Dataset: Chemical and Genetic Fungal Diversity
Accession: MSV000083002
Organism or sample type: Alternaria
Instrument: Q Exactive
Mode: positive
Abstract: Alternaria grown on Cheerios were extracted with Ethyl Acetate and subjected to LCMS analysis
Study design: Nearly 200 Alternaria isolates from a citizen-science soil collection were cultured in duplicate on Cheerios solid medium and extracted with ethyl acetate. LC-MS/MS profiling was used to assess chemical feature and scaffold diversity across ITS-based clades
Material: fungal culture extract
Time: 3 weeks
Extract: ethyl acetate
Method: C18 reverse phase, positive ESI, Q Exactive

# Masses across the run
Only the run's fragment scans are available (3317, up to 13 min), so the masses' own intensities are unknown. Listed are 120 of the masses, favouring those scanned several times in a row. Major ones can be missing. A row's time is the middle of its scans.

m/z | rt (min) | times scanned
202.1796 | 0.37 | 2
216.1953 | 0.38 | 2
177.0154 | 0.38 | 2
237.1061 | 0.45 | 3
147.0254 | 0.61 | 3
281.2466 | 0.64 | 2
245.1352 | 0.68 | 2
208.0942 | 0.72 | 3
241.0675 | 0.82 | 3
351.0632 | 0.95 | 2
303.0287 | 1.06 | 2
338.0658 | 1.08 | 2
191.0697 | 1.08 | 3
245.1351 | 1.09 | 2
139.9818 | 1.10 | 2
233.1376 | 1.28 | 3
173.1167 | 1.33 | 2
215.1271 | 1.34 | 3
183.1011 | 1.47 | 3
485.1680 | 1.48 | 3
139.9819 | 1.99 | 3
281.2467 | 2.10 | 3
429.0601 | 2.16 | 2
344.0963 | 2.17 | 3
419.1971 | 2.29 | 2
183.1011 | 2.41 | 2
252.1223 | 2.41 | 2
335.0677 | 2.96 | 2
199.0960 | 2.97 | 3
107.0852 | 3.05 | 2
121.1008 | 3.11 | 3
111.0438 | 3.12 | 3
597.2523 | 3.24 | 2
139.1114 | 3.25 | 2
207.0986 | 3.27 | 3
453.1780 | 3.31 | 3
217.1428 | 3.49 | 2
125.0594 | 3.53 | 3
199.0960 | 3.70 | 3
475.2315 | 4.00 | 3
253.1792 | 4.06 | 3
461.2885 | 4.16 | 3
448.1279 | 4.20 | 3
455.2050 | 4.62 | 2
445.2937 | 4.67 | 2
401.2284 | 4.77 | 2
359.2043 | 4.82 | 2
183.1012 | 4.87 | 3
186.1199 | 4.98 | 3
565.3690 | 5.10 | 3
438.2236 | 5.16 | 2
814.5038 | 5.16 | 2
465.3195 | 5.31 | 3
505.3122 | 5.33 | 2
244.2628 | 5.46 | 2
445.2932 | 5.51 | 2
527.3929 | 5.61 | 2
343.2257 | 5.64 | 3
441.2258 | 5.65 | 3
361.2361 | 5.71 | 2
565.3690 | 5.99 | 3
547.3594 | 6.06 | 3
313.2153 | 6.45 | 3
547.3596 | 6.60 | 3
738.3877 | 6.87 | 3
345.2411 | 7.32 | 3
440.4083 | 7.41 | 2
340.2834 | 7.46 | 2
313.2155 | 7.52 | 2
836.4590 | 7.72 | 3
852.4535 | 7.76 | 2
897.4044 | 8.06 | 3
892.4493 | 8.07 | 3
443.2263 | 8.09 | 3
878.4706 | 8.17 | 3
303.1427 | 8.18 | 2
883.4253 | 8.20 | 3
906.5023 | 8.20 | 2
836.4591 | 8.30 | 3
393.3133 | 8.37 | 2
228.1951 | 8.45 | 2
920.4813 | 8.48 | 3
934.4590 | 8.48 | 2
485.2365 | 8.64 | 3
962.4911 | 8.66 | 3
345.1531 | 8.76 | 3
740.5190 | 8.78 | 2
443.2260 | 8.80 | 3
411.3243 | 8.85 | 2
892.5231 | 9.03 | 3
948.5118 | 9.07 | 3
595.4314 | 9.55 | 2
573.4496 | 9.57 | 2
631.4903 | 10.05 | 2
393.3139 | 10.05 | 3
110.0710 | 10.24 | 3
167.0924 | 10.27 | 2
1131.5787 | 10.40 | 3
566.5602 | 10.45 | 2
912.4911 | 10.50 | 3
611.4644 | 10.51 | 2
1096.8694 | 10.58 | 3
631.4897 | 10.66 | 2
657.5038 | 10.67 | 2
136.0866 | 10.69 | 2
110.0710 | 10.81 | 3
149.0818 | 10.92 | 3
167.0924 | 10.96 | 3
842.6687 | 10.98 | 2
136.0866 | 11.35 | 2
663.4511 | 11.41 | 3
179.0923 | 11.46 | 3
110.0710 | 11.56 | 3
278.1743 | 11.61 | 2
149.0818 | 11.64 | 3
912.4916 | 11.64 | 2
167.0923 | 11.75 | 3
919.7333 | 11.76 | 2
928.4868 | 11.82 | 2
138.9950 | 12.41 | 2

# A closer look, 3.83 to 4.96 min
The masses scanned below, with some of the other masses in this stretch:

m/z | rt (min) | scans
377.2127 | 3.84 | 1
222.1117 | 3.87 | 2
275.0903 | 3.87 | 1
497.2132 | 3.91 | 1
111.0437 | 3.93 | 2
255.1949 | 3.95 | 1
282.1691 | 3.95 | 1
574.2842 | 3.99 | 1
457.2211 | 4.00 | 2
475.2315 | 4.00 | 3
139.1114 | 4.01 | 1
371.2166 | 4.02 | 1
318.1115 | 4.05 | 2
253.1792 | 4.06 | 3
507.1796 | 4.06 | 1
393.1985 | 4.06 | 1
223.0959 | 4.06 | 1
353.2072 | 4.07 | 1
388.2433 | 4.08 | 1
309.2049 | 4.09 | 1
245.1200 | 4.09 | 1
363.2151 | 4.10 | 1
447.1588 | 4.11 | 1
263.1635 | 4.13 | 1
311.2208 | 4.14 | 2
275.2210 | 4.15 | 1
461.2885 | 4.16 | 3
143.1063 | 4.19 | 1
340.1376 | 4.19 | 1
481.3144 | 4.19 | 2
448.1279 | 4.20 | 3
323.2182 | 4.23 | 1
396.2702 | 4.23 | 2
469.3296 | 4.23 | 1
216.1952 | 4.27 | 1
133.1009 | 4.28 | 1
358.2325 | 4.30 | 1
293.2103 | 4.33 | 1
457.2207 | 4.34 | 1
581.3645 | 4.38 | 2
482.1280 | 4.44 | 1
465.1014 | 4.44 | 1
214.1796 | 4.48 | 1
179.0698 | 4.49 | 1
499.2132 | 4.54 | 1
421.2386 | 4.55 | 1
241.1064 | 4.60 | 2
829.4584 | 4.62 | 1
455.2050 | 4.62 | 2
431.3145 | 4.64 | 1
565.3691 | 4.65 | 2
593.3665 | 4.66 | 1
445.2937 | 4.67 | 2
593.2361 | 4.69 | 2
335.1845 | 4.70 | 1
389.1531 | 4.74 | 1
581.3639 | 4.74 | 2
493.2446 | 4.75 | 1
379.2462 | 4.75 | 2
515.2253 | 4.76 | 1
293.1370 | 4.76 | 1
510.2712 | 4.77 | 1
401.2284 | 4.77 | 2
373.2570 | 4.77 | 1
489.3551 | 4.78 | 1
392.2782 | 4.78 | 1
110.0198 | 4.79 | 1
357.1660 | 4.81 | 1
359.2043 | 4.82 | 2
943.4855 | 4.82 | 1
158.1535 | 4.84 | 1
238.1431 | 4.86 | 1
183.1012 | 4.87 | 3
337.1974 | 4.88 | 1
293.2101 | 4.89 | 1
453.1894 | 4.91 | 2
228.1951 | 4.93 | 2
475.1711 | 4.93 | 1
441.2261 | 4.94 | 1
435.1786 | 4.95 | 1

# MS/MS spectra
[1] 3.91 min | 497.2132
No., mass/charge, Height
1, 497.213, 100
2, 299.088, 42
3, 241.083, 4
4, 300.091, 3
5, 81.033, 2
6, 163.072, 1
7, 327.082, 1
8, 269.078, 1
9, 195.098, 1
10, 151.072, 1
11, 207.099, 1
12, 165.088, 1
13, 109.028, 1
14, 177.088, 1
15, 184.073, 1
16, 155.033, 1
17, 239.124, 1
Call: C26H34NaO8+; most likely C26H34O8 as [M+Na]+. No structure assigned. Confidence 0.96.
Annotated peaks: m/z 497.213 C26H34NaO8+ precursor | m/z 299.088 C15H16NaO5+ (C11H18O3 lost) | m/z 241.083 C13H14NaO3+ | m/z 81.033 C5H5O+

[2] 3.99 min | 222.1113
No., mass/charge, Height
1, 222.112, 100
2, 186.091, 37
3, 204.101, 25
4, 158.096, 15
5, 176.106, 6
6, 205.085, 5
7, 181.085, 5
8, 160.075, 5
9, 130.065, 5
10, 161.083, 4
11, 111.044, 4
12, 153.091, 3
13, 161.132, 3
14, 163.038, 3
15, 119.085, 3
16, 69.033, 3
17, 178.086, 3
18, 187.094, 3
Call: Ion formula C12H16NO3+; adduct and structure open. Confidence 0.99.
Annotated peaks: m/z 222.112 C12H16NO3+ precursor | m/z 205.085 C12H13O3+ (NH3 lost) | m/z 204.101 C12H14NO2+ (H2O lost) | m/z 186.091 C12H12NO+ (2 H2O lost) | m/z 181.085 C10H13O3+ (C2H3N lost) | m/z 178.086 C10H12NO2+ (C2H4O lost) | m/z 176.106 C11H14NO+ (CH2O2 lost) | m/z 163.038 C9H7O3+ (C3H9N lost) | m/z 161.083 C10H11NO+• | m/z 160.075 C10H10NO+ (C2H6O2 lost) | m/z 158.096 C11H12N+ (CH2O2 + H2O lost) | m/z 153.091 C9H13O2+ (C3H3NO lost) | m/z 130.065 C9H8N+ (C3H8O3 lost) | m/z 119.085 C9H11+ (C3H5NO3 lost) | m/z 111.044 C6H7O2+ (C6H9NO lost) | m/z 69.033 C4H5O+ (C8H11NO2 lost)

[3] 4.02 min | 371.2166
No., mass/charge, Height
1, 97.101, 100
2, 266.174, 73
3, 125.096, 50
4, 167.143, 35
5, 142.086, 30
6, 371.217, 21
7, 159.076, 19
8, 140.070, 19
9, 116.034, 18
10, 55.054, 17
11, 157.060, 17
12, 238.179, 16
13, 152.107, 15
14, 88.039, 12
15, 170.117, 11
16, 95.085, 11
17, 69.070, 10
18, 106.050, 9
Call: Best ion formula, uncertain: C18H31N2O6+. This ion alone may not settle the call. Confidence 0.65.
Annotated peaks: m/z 371.217 C18H31N2O6+ precursor | m/z 266.174 C15H24NO3+ (C3H7NO3 lost) | m/z 238.179 C14H24NO2+ (C4H7NO4 lost) | m/z 170.117 C9H16NO2+ | m/z 167.143 C11H19O+ | m/z 159.076 C6H11N2O3+ | m/z 157.060 C6H9N2O3+ | m/z 152.107 C9H14NO+ | m/z 142.086 C7H12NO2+ | m/z 140.070 C7H10NO2+ | m/z 125.096 C8H13O+ | m/z 116.034 C4H6NO3+ | m/z 106.050 C3H8NO3+ | m/z 97.101 C7H13+ | m/z 95.085 C7H11+ | m/z 88.039 C3H6NO2+ | m/z 69.070 C5H9+ | m/z 55.054 C4H7+

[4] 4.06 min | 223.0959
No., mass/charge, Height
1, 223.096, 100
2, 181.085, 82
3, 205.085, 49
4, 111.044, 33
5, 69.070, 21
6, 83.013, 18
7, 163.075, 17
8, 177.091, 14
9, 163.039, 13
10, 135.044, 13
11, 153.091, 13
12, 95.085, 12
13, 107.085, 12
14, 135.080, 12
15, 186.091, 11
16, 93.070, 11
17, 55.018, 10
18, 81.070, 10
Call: Ion formula C12H15O4+; adduct and structure open. Confidence 1.00.
Annotated peaks: m/z 223.096 C12H15O4+ precursor | m/z 205.085 C12H13O3+ (H2O lost) | m/z 181.085 C10H13O3+ (C2H2O lost) | m/z 177.091 C11H13O2+ (CH2O2 lost) | m/z 163.075 C10H11O2+ (C2H4O2 lost) | m/z 163.039 C9H7O3+ (C3H8O lost) | m/z 153.091 C9H13O2+ (C3H2O2 lost) | m/z 135.080 C9H11O+ (C3H4O3 lost) | m/z 135.044 C8H7O2+ (C4H8O2 lost) | m/z 111.044 C6H7O2+ (C6H8O2 lost) | m/z 107.085 C8H11+ (C4H4O4 lost) | m/z 95.085 C7H11+ (C5H4O4 lost) | m/z 93.070 C7H9+ (C5H6O4 lost) | m/z 83.013 C4H3O2+ (C8H12O2 lost) | m/z 81.070 C6H9+ (C6H6O4 lost) | m/z 69.070 C5H9+ (C7H6O4 lost) | m/z 55.018 C3H3O+ (C9H12O3 lost)

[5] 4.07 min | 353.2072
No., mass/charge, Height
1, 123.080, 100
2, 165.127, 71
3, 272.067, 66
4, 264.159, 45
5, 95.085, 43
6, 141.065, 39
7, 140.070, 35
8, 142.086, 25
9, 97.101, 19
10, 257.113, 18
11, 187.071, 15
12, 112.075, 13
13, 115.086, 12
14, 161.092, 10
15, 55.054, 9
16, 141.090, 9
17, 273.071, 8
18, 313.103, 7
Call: Ion formula C18H29N2O5+; adduct and structure open. Confidence 0.93.
Annotated peaks: m/z 264.159 C15H22NO3+ (C3H7NO2 lost) | m/z 257.113 C11H17N2O5+ (C7H12 lost) | m/z 187.071 C7H11N2O4+ (C11H18O lost) | m/z 165.127 C11H17O+ (C7H12N2O4 lost) | m/z 161.092 C6H13N2O3+ (C12H16O2 lost) | m/z 142.086 C7H12NO2+ | m/z 141.090 C8H13O2+ | m/z 141.065 C6H9N2O2+ | m/z 140.070 C7H10NO2+ | m/z 123.080 C8H11O+ | m/z 115.086 C5H11N2O+ | m/z 112.075 C6H10NO+ | m/z 97.101 C7H13+ | m/z 95.085 C7H11+ | m/z 55.054 C4H7+

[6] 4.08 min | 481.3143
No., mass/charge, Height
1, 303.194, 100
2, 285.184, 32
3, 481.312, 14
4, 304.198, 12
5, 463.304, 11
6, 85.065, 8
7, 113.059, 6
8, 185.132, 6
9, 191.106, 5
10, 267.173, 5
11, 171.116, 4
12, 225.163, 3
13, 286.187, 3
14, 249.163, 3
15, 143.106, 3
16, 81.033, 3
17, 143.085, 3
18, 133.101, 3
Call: C27H45O7+; most likely C27H44O7 as [M+H]+. No structure assigned. Confidence 0.90. Likely class: Steroids and steroid derivatives.
Annotated peaks: m/z 481.312 C27H45O7+ precursor | m/z 463.304 C27H43O6+ (H2O lost) | m/z 303.194 C19H27O3+ (C8H18O4 lost) | m/z 191.106 C12H15O2+ | m/z 185.132 C14H17+ | m/z 113.059 C6H9O2+ | m/z 85.065 C5H9O+

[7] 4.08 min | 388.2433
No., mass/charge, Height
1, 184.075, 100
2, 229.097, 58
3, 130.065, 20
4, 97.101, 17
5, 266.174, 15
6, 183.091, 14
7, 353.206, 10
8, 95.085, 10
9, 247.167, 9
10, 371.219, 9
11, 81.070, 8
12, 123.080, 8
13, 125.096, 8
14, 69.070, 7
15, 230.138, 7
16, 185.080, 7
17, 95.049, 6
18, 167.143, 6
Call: Ion C18H34N3O6+; neutral C18H33N3O6, RDBE 4; structure open.
Annotated peaks: m/z 353.206 C18H29N2O5+ (H2O + NH3 lost) | m/z 266.174 C15H24NO3+ (C3H10N2O3 lost) | m/z 230.138 C11H20NO4+ (C7H14N2O2 lost) | m/z 184.075 C12H10NO+ | m/z 183.091 C12H11N2+ | m/z 167.143 C11H19O+ | m/z 130.065 C9H8N+ | m/z 125.096 C8H13O+ | m/z 123.080 C8H11O+ | m/z 97.101 C7H13+ | m/z 95.085 C7H11+ | m/z 95.049 C6H7O+ | m/z 81.070 C6H9+ | m/z 69.070 C5H9+

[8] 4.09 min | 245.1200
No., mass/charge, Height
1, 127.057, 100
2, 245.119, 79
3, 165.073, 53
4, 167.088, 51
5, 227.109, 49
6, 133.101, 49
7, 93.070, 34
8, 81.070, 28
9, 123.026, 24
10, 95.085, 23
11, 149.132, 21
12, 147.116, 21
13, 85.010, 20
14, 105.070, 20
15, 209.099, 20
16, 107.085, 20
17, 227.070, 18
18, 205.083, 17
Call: Ion formula C12H21O3S+; adduct and structure open. Confidence 0.99.
Annotated peaks: m/z 245.119 C12H21O3S+ precursor | m/z 227.109 C12H19O2S+ (H2O lost) | m/z 209.099 C12H17OS+ (2 H2O lost) | m/z 167.088 C10H15S+ (C2H6O3 lost) | m/z 165.073 C10H13S+ | m/z 149.132 C11H17+ (CH4O3S lost) | m/z 147.116 C11H15+ | m/z 133.101 C10H13+ | m/z 127.057 C7H11S+ (C5H10O3 lost) | m/z 123.026 C7H7S+ | m/z 107.085 C8H11+ (C4H10O3S lost) | m/z 105.070 C8H9+ | m/z 95.085 C7H11+ (C5H10O3S lost) | m/z 93.070 C7H9+ (C5H12O3S lost) | m/z 85.010 C4H5S+ (C8H16O3 lost) | m/z 81.070 C6H9+ (C6H12O3S lost)

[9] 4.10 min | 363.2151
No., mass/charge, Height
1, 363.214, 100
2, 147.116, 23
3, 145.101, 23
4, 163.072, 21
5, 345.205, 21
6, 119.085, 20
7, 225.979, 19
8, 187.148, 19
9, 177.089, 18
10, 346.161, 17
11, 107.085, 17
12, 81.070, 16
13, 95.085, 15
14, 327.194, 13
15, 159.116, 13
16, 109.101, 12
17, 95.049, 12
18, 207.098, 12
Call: Ion formula C21H31O5+; adduct and structure open. Confidence 1.00.
Annotated peaks: m/z 363.214 C21H31O5+ precursor | m/z 345.205 C21H29O4+ (H2O lost) | m/z 327.194 C21H27O3+ (2 H2O lost) | m/z 187.148 C14H19+ (C7H12O5 lost) | m/z 159.116 C12H15+ | m/z 147.116 C11H15+ | m/z 145.101 C11H13+ | m/z 119.085 C9H11+ | m/z 109.101 C8H13+ | m/z 107.085 C8H11+ | m/z 95.085 C7H11+ | m/z 95.049 C6H7O+ | m/z 81.070 C6H9+

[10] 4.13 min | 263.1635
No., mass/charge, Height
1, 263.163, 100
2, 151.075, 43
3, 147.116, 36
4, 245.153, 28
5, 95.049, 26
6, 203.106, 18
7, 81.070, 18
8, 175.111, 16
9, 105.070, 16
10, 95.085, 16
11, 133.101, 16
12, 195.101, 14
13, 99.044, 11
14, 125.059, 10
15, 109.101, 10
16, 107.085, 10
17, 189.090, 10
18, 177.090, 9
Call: Ion formula C16H23O3+; adduct and structure open. May be an in-source fragment. Confidence 1.00.
Annotated peaks: m/z 263.163 C16H23O3+ precursor | m/z 245.153 C16H21O2+ (H2O lost) | m/z 203.106 C13H15O2+ (C3H8O lost) | m/z 195.101 C11H15O3+ (C5H8 lost) | m/z 189.090 C12H13O2+ (C4H10O lost) | m/z 177.090 C11H13O2+ (C5H10O lost) | m/z 175.111 C12H15O+ (C4H8O2 lost) | m/z 151.075 C9H11O2+ (C7H12O lost) | m/z 147.116 C11H15+ (C5H8O3 lost) | m/z 133.101 C10H13+ (C6H10O3 lost) | m/z 125.059 C7H9O2+ (C9H14O lost) | m/z 109.101 C8H13+ (C8H10O3 lost) | m/z 107.085 C8H11+ (C8H12O3 lost) | m/z 105.070 C8H9+ (C8H14O3 lost) | m/z 99.044 C5H7O2+ (C11H16O lost) | m/z 95.085 C7H11+ (C9H12O3 lost) | m/z 95.049 C6H7O+ (C10H16O2 lost) | m/z 81.070 C6H9+ (C10H14O3 lost)

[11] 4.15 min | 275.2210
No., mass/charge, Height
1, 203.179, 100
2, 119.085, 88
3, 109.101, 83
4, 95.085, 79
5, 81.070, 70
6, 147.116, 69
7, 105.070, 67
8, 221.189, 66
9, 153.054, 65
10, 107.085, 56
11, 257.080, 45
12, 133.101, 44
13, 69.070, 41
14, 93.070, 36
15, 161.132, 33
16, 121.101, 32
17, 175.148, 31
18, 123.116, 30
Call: C15H31O4+; most likely C15H30O4 as [M+H]+. No structure assigned. Confidence 0.97.
Annotated peaks: m/z 221.189 C15H25O+ (3 H2O lost) | m/z 203.179 C15H23+ | m/z 175.148 C13H19+ | m/z 161.132 C12H17+ | m/z 147.116 C11H15+ | m/z 133.101 C10H13+ | m/z 123.116 C9H15+ | m/z 119.085 C9H11+ | m/z 109.101 C8H13+ | m/z 107.085 C8H11+ | m/z 105.070 C8H9+ | m/z 95.085 C7H11+ | m/z 93.070 C7H9+ | m/z 81.070 C6H9+ | m/z 69.070 C5H9+

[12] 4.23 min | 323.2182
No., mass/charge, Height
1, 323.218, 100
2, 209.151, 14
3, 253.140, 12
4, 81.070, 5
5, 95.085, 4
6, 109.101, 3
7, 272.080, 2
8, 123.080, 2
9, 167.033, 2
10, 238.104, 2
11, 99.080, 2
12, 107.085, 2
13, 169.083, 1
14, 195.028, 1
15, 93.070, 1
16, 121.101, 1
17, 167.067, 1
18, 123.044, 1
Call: Ion formula C17H32NaO4+; adduct and structure open. This ion alone may not settle the call. Confidence 0.92.
Annotated peaks: m/z 323.218 C17H32NaO4+ precursor | m/z 253.140 C12H22NaO4+ (C5H10 lost) | m/z 209.151 C11H22NaO2+ (C6H10O2 lost) | m/z 169.083 C7H14NaO3+ (C10H18O lost) | m/z 167.067 C7H12NaO3+ (C10H20O lost) | m/z 123.080 C8H11O+ | m/z 123.044 C7H7O2+ | m/z 109.101 C8H13+ | m/z 107.085 C8H11+ | m/z 99.080 C6H11O+ | m/z 95.085 C7H11+ | m/z 93.070 C7H9+ | m/z 81.070 C6H9+

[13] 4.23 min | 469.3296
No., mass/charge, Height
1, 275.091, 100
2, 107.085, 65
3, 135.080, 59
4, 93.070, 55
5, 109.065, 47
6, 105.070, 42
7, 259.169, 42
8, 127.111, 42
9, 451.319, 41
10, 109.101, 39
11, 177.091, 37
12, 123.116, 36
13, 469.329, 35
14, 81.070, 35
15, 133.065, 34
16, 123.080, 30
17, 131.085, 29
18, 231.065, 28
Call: Ion formula C30H45O4+; adduct and structure open. Confidence 0.98.
Annotated peaks: m/z 469.329 C30H45O4+ precursor | m/z 451.319 C30H43O3+ (H2O lost) | m/z 259.169 C17H23O2+ | m/z 231.065 C13H11O4+ | m/z 177.091 C11H13O2+ | m/z 135.080 C9H11O+ | m/z 133.065 C9H9O+ | m/z 131.085 C10H11+ | m/z 127.111 C8H15O+ | m/z 123.116 C9H15+ | m/z 123.080 C8H11O+ | m/z 109.101 C8H13+ | m/z 109.065 C7H9O+ | m/z 107.085 C8H11+ | m/z 105.070 C8H9+ | m/z 93.070 C7H9+ | m/z 81.070 C6H9+

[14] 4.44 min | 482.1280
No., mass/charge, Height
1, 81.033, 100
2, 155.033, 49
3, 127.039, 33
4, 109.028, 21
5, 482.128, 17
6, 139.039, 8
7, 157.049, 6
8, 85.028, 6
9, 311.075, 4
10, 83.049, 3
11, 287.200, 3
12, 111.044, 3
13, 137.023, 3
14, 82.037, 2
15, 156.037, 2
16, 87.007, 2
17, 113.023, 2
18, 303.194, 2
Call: Best ion formula, uncertain: C21H24NO12+. Confidence 0.53.
Ranked candidates for C21H20O12 [M+NH4]+: O=C(OC1CC(O)(C(=O)O)CC(OC(=O)c2ccc(O)c(O)c2)C1O)c1ccc(O)c(O)c1: 0.10 | O=C(OC1CC(O)(C(=O)O)CC(O)C1OC(=O)c1ccc(O)c(O)c1)c1ccc(O)c(O)c1: 0.06 | not listed: 0.84
Annotated peaks: m/z 482.128 C21H24NO12+ precursor | m/z 311.075 C14H15O8+ (C7H9NO4 lost) | m/z 157.049 C7H9O4+ | m/z 155.033 C7H7O4+ | m/z 139.039 C7H7O3+ | m/z 127.039 C6H7O3+ | m/z 109.028 C6H5O2+ | m/z 85.028 C4H5O2+ | m/z 81.033 C5H5O+

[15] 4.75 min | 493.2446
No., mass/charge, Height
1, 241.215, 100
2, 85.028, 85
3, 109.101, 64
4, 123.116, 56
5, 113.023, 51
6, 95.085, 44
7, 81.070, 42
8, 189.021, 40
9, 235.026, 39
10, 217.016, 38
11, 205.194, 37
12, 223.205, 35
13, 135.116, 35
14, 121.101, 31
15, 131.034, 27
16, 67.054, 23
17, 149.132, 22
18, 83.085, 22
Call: Low-mass fragments fit 149.132 C11H17+, 135.116 C10H15+, 131.034 C5H7O4+, 123.116 C9H15+, 113.023 C5H5O3+, 109.101 C8H13+, 95.085 C7H11+, 85.028 C4H5O2+, 83.085 C6H11+, 81.070 C6H9+, 67.054 C5H7+. Candidate ion formulas, none certain: C23H41O9S+ 0.15.

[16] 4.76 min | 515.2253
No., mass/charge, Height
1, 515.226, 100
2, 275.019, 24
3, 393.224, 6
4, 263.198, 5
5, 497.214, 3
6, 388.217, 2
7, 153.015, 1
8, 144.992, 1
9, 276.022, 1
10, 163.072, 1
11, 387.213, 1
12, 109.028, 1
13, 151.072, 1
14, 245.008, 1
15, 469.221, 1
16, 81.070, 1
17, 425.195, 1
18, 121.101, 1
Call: Best ion formula, uncertain: C28H35O9+. A better scan would help confirm this. Confidence 0.61.
Annotated peaks: m/z 515.226 C28H35O9+ precursor | m/z 275.019 C13H7O7+ | m/z 109.028 C6H5O2+

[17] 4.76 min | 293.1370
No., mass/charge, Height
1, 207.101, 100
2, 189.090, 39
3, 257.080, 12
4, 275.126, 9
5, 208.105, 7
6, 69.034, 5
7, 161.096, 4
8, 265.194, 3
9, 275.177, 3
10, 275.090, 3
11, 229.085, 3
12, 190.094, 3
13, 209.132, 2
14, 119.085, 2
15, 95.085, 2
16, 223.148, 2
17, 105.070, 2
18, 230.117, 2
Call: C16H21O5+; most likely C16H20O5 as [M+H]+. No structure assigned. Confidence 0.89.
Annotated peaks: m/z 207.101 C12H15O3+ (C4H6O2 lost) | m/z 189.090 C12H13O2+ (C4H8O3 lost) | m/z 161.096 C11H13O+ (C5H8O4 lost) | m/z 69.034 C4H5O+

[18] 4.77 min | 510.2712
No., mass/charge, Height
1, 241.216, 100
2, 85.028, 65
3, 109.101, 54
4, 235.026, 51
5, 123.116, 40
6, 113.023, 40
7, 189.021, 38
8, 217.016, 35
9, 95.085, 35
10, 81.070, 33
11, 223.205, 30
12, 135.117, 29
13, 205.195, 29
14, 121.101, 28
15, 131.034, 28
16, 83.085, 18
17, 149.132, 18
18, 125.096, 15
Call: Low-mass fragments fit 149.132 C11H17+, 135.117 C10H15+, 131.034 C5H7O4+, 125.096 C8H13O+, 123.116 C9H15+, 113.023 C5H5O3+, 109.101 C8H13+, 95.085 C7H11+, 85.028 C4H5O2+, 83.085 C6H11+, 81.070 C6H9+. Candidate ion formulas, none certain: C23H44NO9S+ 0.33.

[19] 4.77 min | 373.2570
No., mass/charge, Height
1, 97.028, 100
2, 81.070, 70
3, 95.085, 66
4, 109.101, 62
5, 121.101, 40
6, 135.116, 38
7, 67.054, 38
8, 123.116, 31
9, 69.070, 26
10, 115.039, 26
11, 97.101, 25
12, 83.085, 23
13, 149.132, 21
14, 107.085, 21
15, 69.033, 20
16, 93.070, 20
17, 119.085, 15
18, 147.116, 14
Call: C20H37O6+; most likely C20H36O6 as [M+H]+. No structure assigned. Confidence 0.84.
Annotated peaks: m/z 149.132 C11H17+ | m/z 147.116 C11H15+ | m/z 135.116 C10H15+ | m/z 123.116 C9H15+ | m/z 119.085 C9H11+ | m/z 115.039 C5H7O3+ | m/z 109.101 C8H13+ | m/z 107.085 C8H11+ | m/z 97.101 C7H13+ | m/z 97.028 C5H5O2+ | m/z 95.085 C7H11+ | m/z 93.070 C7H9+ | m/z 83.085 C6H11+ | m/z 81.070 C6H9+ | m/z 69.070 C5H9+ | m/z 69.033 C4H5O+ | m/z 67.054 C5H7+

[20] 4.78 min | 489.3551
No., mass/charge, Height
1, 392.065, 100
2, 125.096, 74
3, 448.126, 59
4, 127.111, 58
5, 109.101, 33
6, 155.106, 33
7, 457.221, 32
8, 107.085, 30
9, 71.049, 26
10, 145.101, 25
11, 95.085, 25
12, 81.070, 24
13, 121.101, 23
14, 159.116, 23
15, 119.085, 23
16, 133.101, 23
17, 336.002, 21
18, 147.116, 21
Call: Ion formula C30H49O5+; adduct and structure open. Confidence 0.99.
Annotated peaks: m/z 159.116 C12H15+ | m/z 155.106 C9H15O2+ | m/z 147.116 C11H15+ | m/z 145.101 C11H13+ | m/z 133.101 C10H13+ | m/z 127.111 C8H15O+ | m/z 125.096 C8H13O+ | m/z 119.085 C9H11+ | m/z 109.101 C8H13+ | m/z 107.085 C8H11+ | m/z 95.085 C7H11+ | m/z 81.070 C6H9+ | m/z 71.049 C4H7O+

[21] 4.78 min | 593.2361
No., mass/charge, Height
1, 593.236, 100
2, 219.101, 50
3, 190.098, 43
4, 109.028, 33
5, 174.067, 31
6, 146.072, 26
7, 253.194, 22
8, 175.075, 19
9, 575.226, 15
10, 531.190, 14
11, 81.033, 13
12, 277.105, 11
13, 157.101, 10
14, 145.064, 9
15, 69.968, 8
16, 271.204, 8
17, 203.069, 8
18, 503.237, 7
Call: Losses from the precursor: H2O to 575.226. Low-mass fragments fit 157.101 C12H13+, 109.028 C6H5O2+, 81.033 C5H5O+.

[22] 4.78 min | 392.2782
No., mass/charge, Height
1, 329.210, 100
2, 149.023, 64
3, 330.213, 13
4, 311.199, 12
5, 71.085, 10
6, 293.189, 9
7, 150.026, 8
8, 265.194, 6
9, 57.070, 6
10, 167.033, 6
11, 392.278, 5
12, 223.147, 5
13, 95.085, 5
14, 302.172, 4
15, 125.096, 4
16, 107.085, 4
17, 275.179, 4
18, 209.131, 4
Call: Best ion formula, uncertain: C23H38NO4+. Confidence 0.56.
Annotated peaks: m/z 392.278 C23H38NO4+ precursor | m/z 329.210 C21H29O3+ | m/z 311.199 C21H27O2+ | m/z 293.189 C21H25O+ | m/z 265.194 C20H25+ | m/z 167.033 C8H7O4+ | m/z 149.023 C8H5O3+ | m/z 125.096 C8H13O+ | m/z 95.085 C7H11+ | m/z 71.085 C5H11+ | m/z 57.070 C4H9+

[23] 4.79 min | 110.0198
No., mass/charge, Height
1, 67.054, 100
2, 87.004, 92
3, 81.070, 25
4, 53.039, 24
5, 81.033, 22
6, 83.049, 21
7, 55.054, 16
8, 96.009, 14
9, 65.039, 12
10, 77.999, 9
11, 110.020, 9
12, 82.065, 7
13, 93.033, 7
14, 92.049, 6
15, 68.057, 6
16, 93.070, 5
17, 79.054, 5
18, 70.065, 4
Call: Low-mass fragments fit 65.039 C5H5+.

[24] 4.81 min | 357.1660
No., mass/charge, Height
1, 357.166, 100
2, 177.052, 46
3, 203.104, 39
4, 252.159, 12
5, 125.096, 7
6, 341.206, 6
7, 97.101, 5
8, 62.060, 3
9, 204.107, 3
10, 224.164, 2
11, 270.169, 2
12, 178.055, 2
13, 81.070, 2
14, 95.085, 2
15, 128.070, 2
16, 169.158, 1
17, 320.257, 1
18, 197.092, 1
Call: Best ion formula, uncertain: C19H26NaO5+. Confidence 0.51.
Annotated peaks: m/z 357.166 C19H26NaO5+ precursor | m/z 203.104 C11H16NaO2+ (C8H10O3 lost) | m/z 177.052 C8H10NaO3+ (C11H16O2 lost) | m/z 125.096 C8H13O+ | m/z 97.101 C7H13+

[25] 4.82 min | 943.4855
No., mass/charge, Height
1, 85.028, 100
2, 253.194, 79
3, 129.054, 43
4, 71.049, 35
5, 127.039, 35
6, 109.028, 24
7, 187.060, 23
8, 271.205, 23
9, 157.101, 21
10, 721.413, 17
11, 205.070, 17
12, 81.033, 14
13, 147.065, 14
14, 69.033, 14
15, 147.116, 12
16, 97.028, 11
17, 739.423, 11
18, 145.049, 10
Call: Level 4: C47H75O19+.
Annotated peaks: m/z 739.423 C39H63O13+ | m/z 721.413 C39H61O12+ | m/z 271.205 C19H27O+ | m/z 253.194 C19H25+ | m/z 205.070 C8H13O6+ | m/z 187.060 C8H11O5+ | m/z 157.101 C12H13+ | m/z 147.116 C11H15+ | m/z 147.065 C6H11O4+ | m/z 145.049 C6H9O4+ | m/z 129.054 C6H9O3+ | m/z 127.039 C6H7O3+ | m/z 109.028 C6H5O2+ | m/z 97.028 C5H5O2+ | m/z 85.028 C4H5O2+ | m/z 81.033 C5H5O+ | m/z 71.049 C4H7O+ | m/z 69.033 C4H5O+

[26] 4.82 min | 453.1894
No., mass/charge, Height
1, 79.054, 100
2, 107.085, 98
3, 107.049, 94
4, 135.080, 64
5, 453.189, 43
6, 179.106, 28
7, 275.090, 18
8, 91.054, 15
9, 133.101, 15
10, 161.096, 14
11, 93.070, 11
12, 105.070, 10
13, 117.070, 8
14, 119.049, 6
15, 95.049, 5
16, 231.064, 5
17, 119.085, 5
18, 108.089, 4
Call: Best ion formula, uncertain: C26H29O7+. Confidence 0.80.
Annotated peaks: m/z 453.189 C26H29O7+ precursor | m/z 275.090 C15H15O5+ (C11H14O2 lost) | m/z 231.064 C13H11O4+ | m/z 179.106 C11H15O2+ | m/z 161.096 C11H13O+ | m/z 135.080 C9H11O+ | m/z 133.101 C10H13+ | m/z 119.085 C9H11+ | m/z 119.049 C8H7O+ | m/z 117.070 C9H9+ | m/z 107.085 C8H11+ | m/z 107.049 C7H7O+ | m/z 105.070 C8H9+ | m/z 95.049 C6H7O+ | m/z 93.070 C7H9+ | m/z 91.054 C7H7+ | m/z 79.054 C6H7+

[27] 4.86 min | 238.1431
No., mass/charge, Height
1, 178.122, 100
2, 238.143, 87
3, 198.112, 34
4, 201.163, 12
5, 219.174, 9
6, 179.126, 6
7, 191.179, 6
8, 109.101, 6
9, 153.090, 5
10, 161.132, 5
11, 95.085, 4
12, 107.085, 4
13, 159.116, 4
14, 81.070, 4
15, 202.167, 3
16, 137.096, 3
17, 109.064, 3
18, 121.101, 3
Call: Best ion formula, uncertain: C13H20NO3+. Confidence 0.82.
Annotated peaks: m/z 238.143 C13H20NO3+ precursor | m/z 198.112 C10H16NO3+ (C3H4 lost) | m/z 178.122 C11H16NO+ (C2H4O2 lost) | m/z 161.132 C12H17+ (CH3NO3 lost) | m/z 153.090 C9H13O2+ (C4H7NO lost) | m/z 109.101 C8H13+ (C5H7NO3 lost) | m/z 95.085 C7H11+ (C6H9NO3 lost)

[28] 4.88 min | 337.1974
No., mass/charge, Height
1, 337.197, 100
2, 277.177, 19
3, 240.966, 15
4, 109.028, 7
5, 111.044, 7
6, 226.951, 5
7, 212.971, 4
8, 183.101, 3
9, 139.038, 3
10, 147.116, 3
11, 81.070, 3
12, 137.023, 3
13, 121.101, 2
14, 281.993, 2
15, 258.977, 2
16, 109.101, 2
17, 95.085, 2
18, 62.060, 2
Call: C17H30NaO5+; most likely C17H30O5 as [M+Na]+. No structure assigned. Confidence 0.96.
Annotated peaks: m/z 337.197 C17H30NaO5+ precursor | m/z 277.177 C15H26NaO3+ (C2H4O2 lost) | m/z 183.101 C10H15O3+ (C7H15NaO2 lost) | m/z 147.116 C11H15+ | m/z 139.038 C7H7O3+ | m/z 137.023 C7H5O3+ | m/z 111.044 C6H7O2+ | m/z 109.101 C8H13+ | m/z 109.028 C6H5O2+ | m/z 95.085 C7H11+ | m/z 81.070 C6H9+

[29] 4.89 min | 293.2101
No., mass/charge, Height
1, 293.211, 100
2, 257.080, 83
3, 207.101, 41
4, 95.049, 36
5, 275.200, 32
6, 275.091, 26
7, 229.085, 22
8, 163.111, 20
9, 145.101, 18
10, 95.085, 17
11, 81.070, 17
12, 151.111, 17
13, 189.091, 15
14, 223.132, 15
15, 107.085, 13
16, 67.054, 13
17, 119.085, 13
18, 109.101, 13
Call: Ion formula C18H29O3+; adduct and structure open. Confidence 0.98.
Annotated peaks: m/z 293.211 C18H29O3+ precursor | m/z 275.200 C18H27O2+ (H2O lost) | m/z 223.132 C13H19O3+ (C5H10 lost) | m/z 207.101 C12H15O3+ (C6H14 lost) | m/z 163.111 C11H15O+ (C7H14O2 lost) | m/z 151.111 C10H15O+ (C8H14O2 lost) | m/z 145.101 C11H13+ (C7H16O3 lost) | m/z 119.085 C9H11+ (C9H18O3 lost) | m/z 109.101 C8H13+ (C10H16O3 lost) | m/z 107.085 C8H11+ (C10H18O3 lost) | m/z 95.085 C7H11+ (C11H18O3 lost) | m/z 95.049 C6H7O+ (C12H22O2 lost) | m/z 81.070 C6H9+ | m/z 67.054 C5H7+

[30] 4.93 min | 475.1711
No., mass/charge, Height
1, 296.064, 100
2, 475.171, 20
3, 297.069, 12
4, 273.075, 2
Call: Ion formula C26H28NaO7+; adduct and structure open. This ion alone may not settle the call. Confidence 0.97.
Annotated peaks: m/z 475.171 C26H28NaO7+ precursor | m/z 296.064 C15H13NaO5+•

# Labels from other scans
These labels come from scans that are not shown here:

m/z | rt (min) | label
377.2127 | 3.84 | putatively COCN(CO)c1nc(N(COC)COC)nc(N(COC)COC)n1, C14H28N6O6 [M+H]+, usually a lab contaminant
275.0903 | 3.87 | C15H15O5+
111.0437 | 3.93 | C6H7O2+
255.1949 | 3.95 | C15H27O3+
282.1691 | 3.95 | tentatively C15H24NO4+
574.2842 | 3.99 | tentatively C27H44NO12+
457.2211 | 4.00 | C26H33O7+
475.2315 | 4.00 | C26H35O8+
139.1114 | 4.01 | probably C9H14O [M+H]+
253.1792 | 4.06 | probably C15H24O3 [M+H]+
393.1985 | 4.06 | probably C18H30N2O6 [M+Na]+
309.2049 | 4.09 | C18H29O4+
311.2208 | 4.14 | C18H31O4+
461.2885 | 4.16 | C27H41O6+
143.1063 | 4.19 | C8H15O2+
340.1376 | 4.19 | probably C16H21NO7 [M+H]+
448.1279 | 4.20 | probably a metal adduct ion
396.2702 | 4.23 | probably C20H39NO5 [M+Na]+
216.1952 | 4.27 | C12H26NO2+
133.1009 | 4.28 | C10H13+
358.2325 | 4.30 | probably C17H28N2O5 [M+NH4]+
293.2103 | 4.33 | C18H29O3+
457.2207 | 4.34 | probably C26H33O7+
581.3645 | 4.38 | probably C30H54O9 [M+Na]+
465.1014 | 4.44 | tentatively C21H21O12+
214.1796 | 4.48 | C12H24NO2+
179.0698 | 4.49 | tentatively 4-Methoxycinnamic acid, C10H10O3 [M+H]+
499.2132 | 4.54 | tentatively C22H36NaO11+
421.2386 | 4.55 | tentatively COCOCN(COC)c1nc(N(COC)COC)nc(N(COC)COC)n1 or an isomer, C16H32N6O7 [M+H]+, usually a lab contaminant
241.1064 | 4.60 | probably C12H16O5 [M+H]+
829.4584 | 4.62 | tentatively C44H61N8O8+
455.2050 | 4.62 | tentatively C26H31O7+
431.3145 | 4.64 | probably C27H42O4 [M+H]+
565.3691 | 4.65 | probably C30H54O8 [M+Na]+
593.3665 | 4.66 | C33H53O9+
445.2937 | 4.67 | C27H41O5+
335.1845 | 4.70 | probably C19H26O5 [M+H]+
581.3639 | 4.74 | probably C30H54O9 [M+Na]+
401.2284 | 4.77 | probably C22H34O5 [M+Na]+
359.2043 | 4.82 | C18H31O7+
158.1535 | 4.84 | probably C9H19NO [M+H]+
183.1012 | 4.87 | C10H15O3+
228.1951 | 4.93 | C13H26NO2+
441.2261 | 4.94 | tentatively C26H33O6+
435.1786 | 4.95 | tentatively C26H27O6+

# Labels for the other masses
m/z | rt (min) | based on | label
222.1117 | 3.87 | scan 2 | C12H16NO3+
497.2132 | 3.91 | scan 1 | probably C26H34O8 [M+Na]+
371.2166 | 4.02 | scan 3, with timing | probably [M+H]+ of the molecule that gives 393.1985 (C18H30N2O6)
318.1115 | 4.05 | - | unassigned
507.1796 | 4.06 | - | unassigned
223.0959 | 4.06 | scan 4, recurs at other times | C12H15O4+ (perhaps background, or a peak's tail)
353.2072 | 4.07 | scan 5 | C18H29N2O5+
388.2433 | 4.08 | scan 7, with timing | probably [M+NH4]+ of the molecule that gives 393.1985 (C18H30N2O6)
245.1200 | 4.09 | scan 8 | C12H21O3S+
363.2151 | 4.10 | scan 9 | C21H31O5+
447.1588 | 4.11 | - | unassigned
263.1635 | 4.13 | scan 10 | C16H23O3+
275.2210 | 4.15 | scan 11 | probably C15H30O4 [M+H]+
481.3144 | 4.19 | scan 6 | probably C27H44O7 [M+H]+
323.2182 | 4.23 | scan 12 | probably C17H32NaO4+
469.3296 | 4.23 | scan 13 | C30H45O4+
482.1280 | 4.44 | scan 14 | tentatively C21H24NO12+
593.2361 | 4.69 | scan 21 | unassigned
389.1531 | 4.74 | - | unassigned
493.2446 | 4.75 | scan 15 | unassigned
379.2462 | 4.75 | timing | probably [M+H]+ of the molecule that gives 401.2284 (C22H34O5)
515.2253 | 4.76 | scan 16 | tentatively C28H35O9+
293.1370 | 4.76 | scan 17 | probably C16H20O5 [M+H]+
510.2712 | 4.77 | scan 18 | unassigned
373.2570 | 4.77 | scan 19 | probably C20H36O6 [M+H]+
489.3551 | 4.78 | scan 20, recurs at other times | C30H49O5+ (perhaps background, or a peak's tail)
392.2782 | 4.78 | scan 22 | tentatively C23H38NO4+
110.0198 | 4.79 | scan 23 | unassigned
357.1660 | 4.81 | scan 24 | tentatively C19H26NaO5+
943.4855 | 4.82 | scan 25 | C47H75O19+
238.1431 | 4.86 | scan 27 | tentatively C13H20NO3+
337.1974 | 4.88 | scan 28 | probably C17H30O5 [M+Na]+
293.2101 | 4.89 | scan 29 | C18H29O3+
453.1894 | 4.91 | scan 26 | tentatively C26H29O7+
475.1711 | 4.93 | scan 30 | probably C26H28NaO7+

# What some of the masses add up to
- At 4.06 min, 3 masses probably come from one molecule, C18H30N2O6: 393.1985 [M+Na]+, 371.2166 [M+H]+ and 388.2433 [M+NH4]+.
- At 4.77 min, 2 masses probably come from one molecule, C22H34O5: 401.2284 [M+Na]+ and 379.2462 [M+H]+.